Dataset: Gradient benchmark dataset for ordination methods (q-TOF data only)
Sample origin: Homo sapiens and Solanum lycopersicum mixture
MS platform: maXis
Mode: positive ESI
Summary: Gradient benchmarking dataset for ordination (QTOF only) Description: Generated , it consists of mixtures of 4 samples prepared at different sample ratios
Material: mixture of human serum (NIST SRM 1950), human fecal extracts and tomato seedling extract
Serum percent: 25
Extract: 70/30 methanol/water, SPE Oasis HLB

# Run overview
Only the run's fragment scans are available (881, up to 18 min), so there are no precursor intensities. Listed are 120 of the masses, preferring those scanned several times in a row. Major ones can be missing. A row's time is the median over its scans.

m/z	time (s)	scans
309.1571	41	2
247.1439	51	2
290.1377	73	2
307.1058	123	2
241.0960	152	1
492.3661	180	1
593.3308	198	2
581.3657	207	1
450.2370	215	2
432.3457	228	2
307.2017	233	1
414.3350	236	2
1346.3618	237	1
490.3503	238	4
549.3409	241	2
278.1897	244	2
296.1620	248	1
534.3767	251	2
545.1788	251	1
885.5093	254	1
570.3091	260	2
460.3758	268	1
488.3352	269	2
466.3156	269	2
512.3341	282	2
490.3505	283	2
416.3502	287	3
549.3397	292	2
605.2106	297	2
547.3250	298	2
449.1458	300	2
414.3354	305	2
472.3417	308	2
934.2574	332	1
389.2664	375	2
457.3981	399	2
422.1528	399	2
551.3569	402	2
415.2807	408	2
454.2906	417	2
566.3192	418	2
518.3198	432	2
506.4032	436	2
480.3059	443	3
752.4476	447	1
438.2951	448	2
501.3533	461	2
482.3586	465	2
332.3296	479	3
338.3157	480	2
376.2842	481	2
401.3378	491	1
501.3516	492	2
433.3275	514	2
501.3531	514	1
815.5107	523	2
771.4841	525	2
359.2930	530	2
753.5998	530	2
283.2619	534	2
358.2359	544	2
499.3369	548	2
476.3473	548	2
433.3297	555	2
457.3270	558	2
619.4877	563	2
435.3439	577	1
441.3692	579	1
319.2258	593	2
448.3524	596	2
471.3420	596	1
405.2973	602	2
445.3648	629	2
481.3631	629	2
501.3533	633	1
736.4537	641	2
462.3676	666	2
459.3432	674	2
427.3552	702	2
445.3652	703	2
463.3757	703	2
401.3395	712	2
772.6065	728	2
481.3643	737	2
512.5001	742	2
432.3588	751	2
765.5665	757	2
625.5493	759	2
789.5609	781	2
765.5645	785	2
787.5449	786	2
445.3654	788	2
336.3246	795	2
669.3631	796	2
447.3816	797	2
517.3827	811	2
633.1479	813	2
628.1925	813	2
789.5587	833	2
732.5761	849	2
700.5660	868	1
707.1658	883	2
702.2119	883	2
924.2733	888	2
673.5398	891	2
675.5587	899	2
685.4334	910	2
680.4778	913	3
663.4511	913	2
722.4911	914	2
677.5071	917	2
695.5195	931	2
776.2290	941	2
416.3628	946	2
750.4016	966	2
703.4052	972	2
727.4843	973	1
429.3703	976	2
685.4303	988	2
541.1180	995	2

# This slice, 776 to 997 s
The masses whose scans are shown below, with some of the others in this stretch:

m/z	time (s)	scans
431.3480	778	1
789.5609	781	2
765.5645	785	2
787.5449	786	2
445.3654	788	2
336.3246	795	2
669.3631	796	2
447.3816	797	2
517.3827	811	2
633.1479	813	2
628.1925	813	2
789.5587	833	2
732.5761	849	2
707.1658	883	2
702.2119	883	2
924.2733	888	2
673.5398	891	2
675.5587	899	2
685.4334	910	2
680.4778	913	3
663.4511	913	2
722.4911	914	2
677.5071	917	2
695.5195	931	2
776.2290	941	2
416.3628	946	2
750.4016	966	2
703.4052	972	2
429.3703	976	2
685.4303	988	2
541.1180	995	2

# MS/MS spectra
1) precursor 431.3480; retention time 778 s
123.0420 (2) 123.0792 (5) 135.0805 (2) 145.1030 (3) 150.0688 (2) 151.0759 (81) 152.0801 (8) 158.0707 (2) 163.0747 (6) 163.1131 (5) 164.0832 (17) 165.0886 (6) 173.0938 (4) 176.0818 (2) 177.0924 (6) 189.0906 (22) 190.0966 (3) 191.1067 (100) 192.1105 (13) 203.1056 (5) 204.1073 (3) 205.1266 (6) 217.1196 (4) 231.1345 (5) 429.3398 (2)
Best ion formula, uncertain: C28H47O3+. (p = 0.82). Likely class: Prenol lipids.
Peaks:
- 203.1056 = C13H15O2+
- 191.1067 = C12H15O2+
- 189.0906 = C12H13O2+
- 164.0832 = C10H12O2+•
- 163.0747 = C10H11O2+
- 151.0759 = C9H11O2+
Possible structures for C28H46O3 [M+H]+ (probability):
- Cc1c(O)cc2c(c1C)OC(C)(CCCC(C)CCCC(C)CCCC(C)C=O)CC2 (in silico), p=0.13
- Cc1c(O)cc2c(c1C)OC(C)(CCCC(C)CCCC(C)CCC1OC1(C)C)CC2 (in silico), p=0.04
- none of these, p=0.83

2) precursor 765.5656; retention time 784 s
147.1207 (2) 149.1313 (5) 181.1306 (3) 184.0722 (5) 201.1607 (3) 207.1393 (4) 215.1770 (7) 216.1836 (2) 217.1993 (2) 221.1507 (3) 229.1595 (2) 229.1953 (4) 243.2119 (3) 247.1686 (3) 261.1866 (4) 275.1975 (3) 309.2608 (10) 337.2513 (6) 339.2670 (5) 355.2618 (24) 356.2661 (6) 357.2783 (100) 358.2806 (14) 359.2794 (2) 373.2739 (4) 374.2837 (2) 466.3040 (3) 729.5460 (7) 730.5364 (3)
C48H77O7+; most likely C48H76O7 as [M+H]+. No structure assigned. This scan alone may not settle the call. (p = 0.70).
Peaks:
- 729.5460 = C48H73O5+ loss of 2 H2O
- 357.2783 = C24H37O2+
- 355.2618 = C24H35O2+
- 339.2670 = C24H35O+
- 337.2513 = C24H33O+
- 149.1313 = C11H17+
Possible structures (probability):
- CC(CCC(=O)OC1CCC2(C)C(C1)CC(O)C1C2CCC2(C)C(C(C)CCC(=O)O)CCC12)C1CCC2C3C(=O)CC4CC(O)CCC4(C)C3CCC12C as [M+H]+, p=0.16
- CC(CCC(=O)O)C1CCC2C3C(O)CC4CC(OC(=O)CCC(C)C5CCC6C7C(O)CC8CC(O)CCC8(C)C7CC(O)C56C)CCC4(C)C3CCC12C as [M+H-H2O]+, p=0.06
- none of these, p=0.78

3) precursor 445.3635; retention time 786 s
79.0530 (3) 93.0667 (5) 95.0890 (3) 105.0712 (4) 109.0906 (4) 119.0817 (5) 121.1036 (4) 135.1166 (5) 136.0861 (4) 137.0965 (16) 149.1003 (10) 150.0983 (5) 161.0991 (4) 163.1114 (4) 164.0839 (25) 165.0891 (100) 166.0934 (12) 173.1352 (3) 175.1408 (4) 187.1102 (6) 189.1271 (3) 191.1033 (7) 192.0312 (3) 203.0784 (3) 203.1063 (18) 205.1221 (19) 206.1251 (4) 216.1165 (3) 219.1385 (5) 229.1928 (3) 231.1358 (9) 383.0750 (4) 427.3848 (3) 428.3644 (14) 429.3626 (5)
Best ion formula, uncertain: C29H49O3+. Some main peaks are unassigned, so the spectrum may be mixed.

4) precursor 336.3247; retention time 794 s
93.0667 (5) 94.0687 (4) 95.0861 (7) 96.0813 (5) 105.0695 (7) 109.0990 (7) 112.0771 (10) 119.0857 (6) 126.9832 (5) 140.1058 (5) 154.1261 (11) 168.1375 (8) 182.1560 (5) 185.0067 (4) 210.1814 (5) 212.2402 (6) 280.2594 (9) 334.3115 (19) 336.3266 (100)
Best ion formula, uncertain: C22H42NO+.

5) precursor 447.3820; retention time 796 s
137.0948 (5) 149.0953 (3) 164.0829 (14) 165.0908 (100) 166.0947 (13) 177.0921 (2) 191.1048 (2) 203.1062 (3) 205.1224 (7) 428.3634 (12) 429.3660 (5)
Tentatively Cc1c(C)c2c(c(C)c1O)CCC(C)(CCCC(C)CC(O)CC(C)CCCC(C)C)O2 or a related isomer (C29H50O3, [M+H]+). (p = 0.52).
Peaks:
- 428.3634 = C29H48O2+•
- 205.1224 = C13H17O2+
- 165.0908 = C10H13O2+
- 164.0829 = C10H12O2+•

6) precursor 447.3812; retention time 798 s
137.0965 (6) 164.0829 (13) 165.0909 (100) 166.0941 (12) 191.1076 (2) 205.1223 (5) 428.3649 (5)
Best ion formula, uncertain: C29H51O3+. Another ion of the same compound would help confirm this. (p = 0.83).
Peaks:
- 205.1223 = C13H17O2+
- 165.0909 = C10H13O2+
- 164.0829 = C10H12O2+•
- 137.0965 = C9H13O+

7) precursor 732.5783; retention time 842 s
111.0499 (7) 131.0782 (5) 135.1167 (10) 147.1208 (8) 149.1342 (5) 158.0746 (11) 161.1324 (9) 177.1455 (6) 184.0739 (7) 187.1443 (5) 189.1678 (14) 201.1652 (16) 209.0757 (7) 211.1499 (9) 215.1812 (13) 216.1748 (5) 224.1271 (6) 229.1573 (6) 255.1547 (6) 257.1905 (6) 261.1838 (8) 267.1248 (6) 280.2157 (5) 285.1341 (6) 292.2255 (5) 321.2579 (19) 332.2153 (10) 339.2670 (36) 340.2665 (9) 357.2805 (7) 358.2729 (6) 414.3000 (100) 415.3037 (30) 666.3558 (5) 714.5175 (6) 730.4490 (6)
C44H78NO7+; most likely C44H77NO7 as [M+H]+. No structure assigned. (p = 0.80).
Peaks:
- 414.3000 = C26H40NO3+
- 358.2729 = C23H36NO2+
- 339.2670 = C24H35O+
- 321.2579 = C24H33+
- 292.2255 = C18H30NO2+
- 285.1341 = C14H21O6+
- 261.1838 = C17H25O2+
- 257.1905 = C18H25O+
- 229.1573 = C16H21O+
- 224.1271 = C12H18NO3+
- 216.1748 = C15H22N+
- 161.1324 = C12H17+
- 135.1167 = C10H15+
Possible structures for C44H77NO7 [M+H]+ (probability):
- CCCCCCC(O)CCCCCCCCCCC(=O)OC1CCC2(C)C(CCC3C2CC(O)C2(C)C(C(C)CCC(=O)NCC(=O)O)CCC32)C1 (in silico), p=0.16
- none of these, p=0.84

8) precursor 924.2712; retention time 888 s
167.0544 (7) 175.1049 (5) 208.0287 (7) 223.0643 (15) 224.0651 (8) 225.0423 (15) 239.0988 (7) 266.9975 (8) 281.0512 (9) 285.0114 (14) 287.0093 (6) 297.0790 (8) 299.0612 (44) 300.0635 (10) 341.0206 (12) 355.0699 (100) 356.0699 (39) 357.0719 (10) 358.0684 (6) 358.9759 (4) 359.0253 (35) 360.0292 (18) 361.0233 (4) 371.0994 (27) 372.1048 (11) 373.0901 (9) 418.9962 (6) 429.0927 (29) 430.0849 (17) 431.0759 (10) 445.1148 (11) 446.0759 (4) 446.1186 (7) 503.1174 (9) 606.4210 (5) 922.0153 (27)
Reads as siloxane background ion. (p = 0.95)

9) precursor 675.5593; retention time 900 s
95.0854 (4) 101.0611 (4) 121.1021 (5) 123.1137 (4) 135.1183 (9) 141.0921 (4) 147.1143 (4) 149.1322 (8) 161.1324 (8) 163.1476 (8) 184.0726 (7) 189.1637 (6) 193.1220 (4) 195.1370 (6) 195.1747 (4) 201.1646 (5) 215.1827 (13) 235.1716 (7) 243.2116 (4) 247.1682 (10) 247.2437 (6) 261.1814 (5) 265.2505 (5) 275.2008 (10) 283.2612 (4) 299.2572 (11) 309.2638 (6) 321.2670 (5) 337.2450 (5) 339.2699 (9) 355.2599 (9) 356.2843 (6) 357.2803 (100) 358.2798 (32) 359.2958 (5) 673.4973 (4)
Small ions: 163.1476 C12H19+, 161.1324 C12H17+, 149.1322 C11H17+. No formula scored well. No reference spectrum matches.

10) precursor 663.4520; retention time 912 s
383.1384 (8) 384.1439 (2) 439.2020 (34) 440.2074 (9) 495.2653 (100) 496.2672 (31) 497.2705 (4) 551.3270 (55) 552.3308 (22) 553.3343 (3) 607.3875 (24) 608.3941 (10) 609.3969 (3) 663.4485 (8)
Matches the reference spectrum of Tris(2,4-di-tert-butylphenyl)phosphate. Formula C42H63O4P, ion [M+H]+, structure CC(C)(C)c1ccc(OP(=O)(Oc2ccc(C(C)(C)C)cc2C(C)(C)C)Oc2ccc(C(C)(C)C)cc2C(C)(C)C)c(C(C)(C)C)c1.
Peaks:
- 663.4485 = precursor
- 607.3875 = C38H56O4P+ loss of C4H8
- 551.3270 = C34H48O4P+ loss of C8H16
- 495.2653 = C30H40O4P+ loss of C12H24
- 439.2020 = C26H32O4P+
- 383.1384 = C22H24O4P+

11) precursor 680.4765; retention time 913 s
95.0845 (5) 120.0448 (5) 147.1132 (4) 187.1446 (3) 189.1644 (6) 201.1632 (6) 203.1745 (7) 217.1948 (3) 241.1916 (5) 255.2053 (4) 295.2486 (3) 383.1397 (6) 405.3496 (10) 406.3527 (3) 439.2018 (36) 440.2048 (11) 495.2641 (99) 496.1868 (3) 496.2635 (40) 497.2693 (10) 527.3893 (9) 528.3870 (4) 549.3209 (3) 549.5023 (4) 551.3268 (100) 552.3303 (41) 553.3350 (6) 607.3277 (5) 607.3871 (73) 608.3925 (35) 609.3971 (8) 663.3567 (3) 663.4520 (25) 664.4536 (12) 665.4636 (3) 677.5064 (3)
Elutes with scan 10, and the two masses fit one molecule, C42H63O4P, as [M+H]+ there and [M+NH4]+ here. Likely Tris(2,4-di-tert-butylphenyl)phosphate, CC(C)(C)c1ccc(OP(=O)(Oc2ccc(C(C)(C)C)cc2C(C)(C)C)Oc2ccc(C(C)(C)C)cc2C(C)(C)C)c(C(C)(C)C)c1 (C42H63O4P, [M+NH4]+). (p = 0.79). Likely class: Organic phosphoric acids and derivatives.
Peaks:
- 663.4520 = C42H64O4P+ loss of NH3
- 551.3268 = C34H48O4P+ loss of C8H19N
- 495.2641 = C30H40O4P+ loss of C12H27N
- 439.2018 = C26H32O4P+
- 383.1397 = C22H24O4P+
- 201.1632 = C15H21+
- 189.1644 = C14H21+ (piece *c1ccc(C(C)(C)C)cc1C(C)(C)C)
- 95.0845 = C7H11+
Possible structures for C42H63O4P [M+NH4]+ (probability):
- Tris(2,4-di-tert-butylphenyl)phosphate, CC(C)(C)c1ccc(OP(=O)(Oc2ccc(C(C)(C)C)cc2C(C)(C)C)Oc2ccc(C(C)(C)C)cc2C(C)(C)C)c(C(C)(C)C)c1, p=0.79
- none of these, p=0.21

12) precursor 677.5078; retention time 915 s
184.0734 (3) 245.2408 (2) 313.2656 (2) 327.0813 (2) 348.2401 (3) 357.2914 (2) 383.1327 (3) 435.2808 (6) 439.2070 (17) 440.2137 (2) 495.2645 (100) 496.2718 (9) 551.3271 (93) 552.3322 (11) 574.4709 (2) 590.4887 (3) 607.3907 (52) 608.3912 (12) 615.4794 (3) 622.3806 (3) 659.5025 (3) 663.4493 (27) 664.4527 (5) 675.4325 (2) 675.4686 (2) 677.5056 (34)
Best ion formula, uncertain: C37H70N2NaO7+. Another ion of the same compound would help confirm this. Some main peaks are unassigned, so the spectrum may be mixed.

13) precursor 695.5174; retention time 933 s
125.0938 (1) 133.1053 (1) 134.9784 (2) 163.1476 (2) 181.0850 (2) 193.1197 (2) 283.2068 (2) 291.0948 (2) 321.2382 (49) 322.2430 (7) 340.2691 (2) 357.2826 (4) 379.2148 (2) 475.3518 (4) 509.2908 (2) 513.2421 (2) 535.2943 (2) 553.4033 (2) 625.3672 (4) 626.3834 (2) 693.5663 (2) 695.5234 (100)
Best ion formula, uncertain: C42H72NaO6+. Another ion of the same compound would help confirm this. (p = 0.86).
Peaks:
- 695.5234 = precursor
- 475.3518 = C31H48NaO2+
- 321.2382 = C18H34NaO3+
- 163.1476 = C12H19+

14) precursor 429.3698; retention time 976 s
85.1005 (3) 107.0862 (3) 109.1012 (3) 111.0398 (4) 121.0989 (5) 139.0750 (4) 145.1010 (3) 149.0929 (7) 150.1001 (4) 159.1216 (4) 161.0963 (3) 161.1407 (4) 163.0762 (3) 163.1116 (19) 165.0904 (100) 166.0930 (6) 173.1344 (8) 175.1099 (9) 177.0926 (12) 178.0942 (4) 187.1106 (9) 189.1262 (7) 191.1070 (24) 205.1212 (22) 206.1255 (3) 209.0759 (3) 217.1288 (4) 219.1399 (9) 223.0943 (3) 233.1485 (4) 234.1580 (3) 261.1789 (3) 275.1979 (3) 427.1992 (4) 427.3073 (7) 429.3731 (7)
Ion formula C29H49O2+; adduct and structure open. This scan alone may not settle the call. (p = 0.96).
Peaks:
- 429.3731 = precursor
- 205.1212 = C13H17O2+
- 191.1070 = C12H15O2+
- 189.1262 = C13H17O+
- 187.1106 = C13H15O+
- 165.0904 = C10H13O2+
- 163.1116 = C11H15O+
- 139.0750 = C8H11O2+
Possible structures for C29H48O2 [M+H]+ (probability):
- Cc1c(C)c2c(c(C)c1O)CCC(C)(C=CCC(C)CCCC(C)CCCC(C)C)O2, p=0.23
- none of these, p=0.77

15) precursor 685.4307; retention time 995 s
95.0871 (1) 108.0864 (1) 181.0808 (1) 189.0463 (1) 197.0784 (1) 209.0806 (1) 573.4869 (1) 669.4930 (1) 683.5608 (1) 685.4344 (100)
Best ion formula, uncertain: C42H63NaO4P+. Another ion of the same compound would help confirm this.

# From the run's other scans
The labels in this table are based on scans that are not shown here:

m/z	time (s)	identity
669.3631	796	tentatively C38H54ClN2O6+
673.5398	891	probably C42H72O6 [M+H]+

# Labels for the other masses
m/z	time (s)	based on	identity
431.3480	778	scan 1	tentatively C28H47O3+
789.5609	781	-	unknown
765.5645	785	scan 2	probably C48H76O7 [M+H]+
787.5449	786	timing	probably [M+Na]+ of the molecule that gives 765.5645 (C48H76O7)
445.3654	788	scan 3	tentatively C29H49O3+ (the spectrum may be mixed)
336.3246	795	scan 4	tentatively C22H42NO+
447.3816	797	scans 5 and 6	tentatively Cc1c(C)c2c(c(C)c1O)CCC(C)(CCCC(C)CC(O)CC(C)CCCC(C)C)O2 or an isomer, C29H50O3 [M+H]+
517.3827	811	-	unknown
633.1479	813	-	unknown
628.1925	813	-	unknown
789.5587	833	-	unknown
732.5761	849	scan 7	probably C44H77NO7 [M+H]+
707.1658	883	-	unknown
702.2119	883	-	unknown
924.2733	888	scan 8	probably a siloxane background ion
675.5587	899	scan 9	unknown
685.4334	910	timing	probably [M+Na]+ of the molecule that gives 663.4511 (putatively Tris(2,4-di-tert-butylphenyl)phosphate), usually a lab contaminant
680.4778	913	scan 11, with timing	probably [M+NH4]+ of the molecule that gives 663.4511 (putatively Tris(2,4-di-tert-butylphenyl)phosphate), usually a lab contaminant
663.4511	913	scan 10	putatively Tris(2,4-di-tert-butylphenyl)phosphate, C42H63O4P [M+H]+, usually a lab contaminant
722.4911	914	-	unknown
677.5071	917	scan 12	tentatively C37H70N2NaO7+ (the spectrum may be mixed)
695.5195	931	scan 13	tentatively C42H72NaO6+
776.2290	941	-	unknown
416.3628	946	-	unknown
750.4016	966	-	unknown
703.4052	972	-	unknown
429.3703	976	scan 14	probably C29H49O2+
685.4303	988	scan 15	tentatively C42H63NaO4P+
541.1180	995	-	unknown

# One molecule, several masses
- At 785 s, 2 masses probably come from one molecule, C48H76O7: 765.5645 [M+H]+ and 787.5449 [M+Na]+.
- At 913 s, 3 masses probably come from one molecule, putatively Tris(2,4-di-tert-butylphenyl)phosphate (C42H63O4P), usually a lab contaminant: 663.4511 [M+H]+, 685.4334 [M+Na]+ and 680.4778 [M+NH4]+.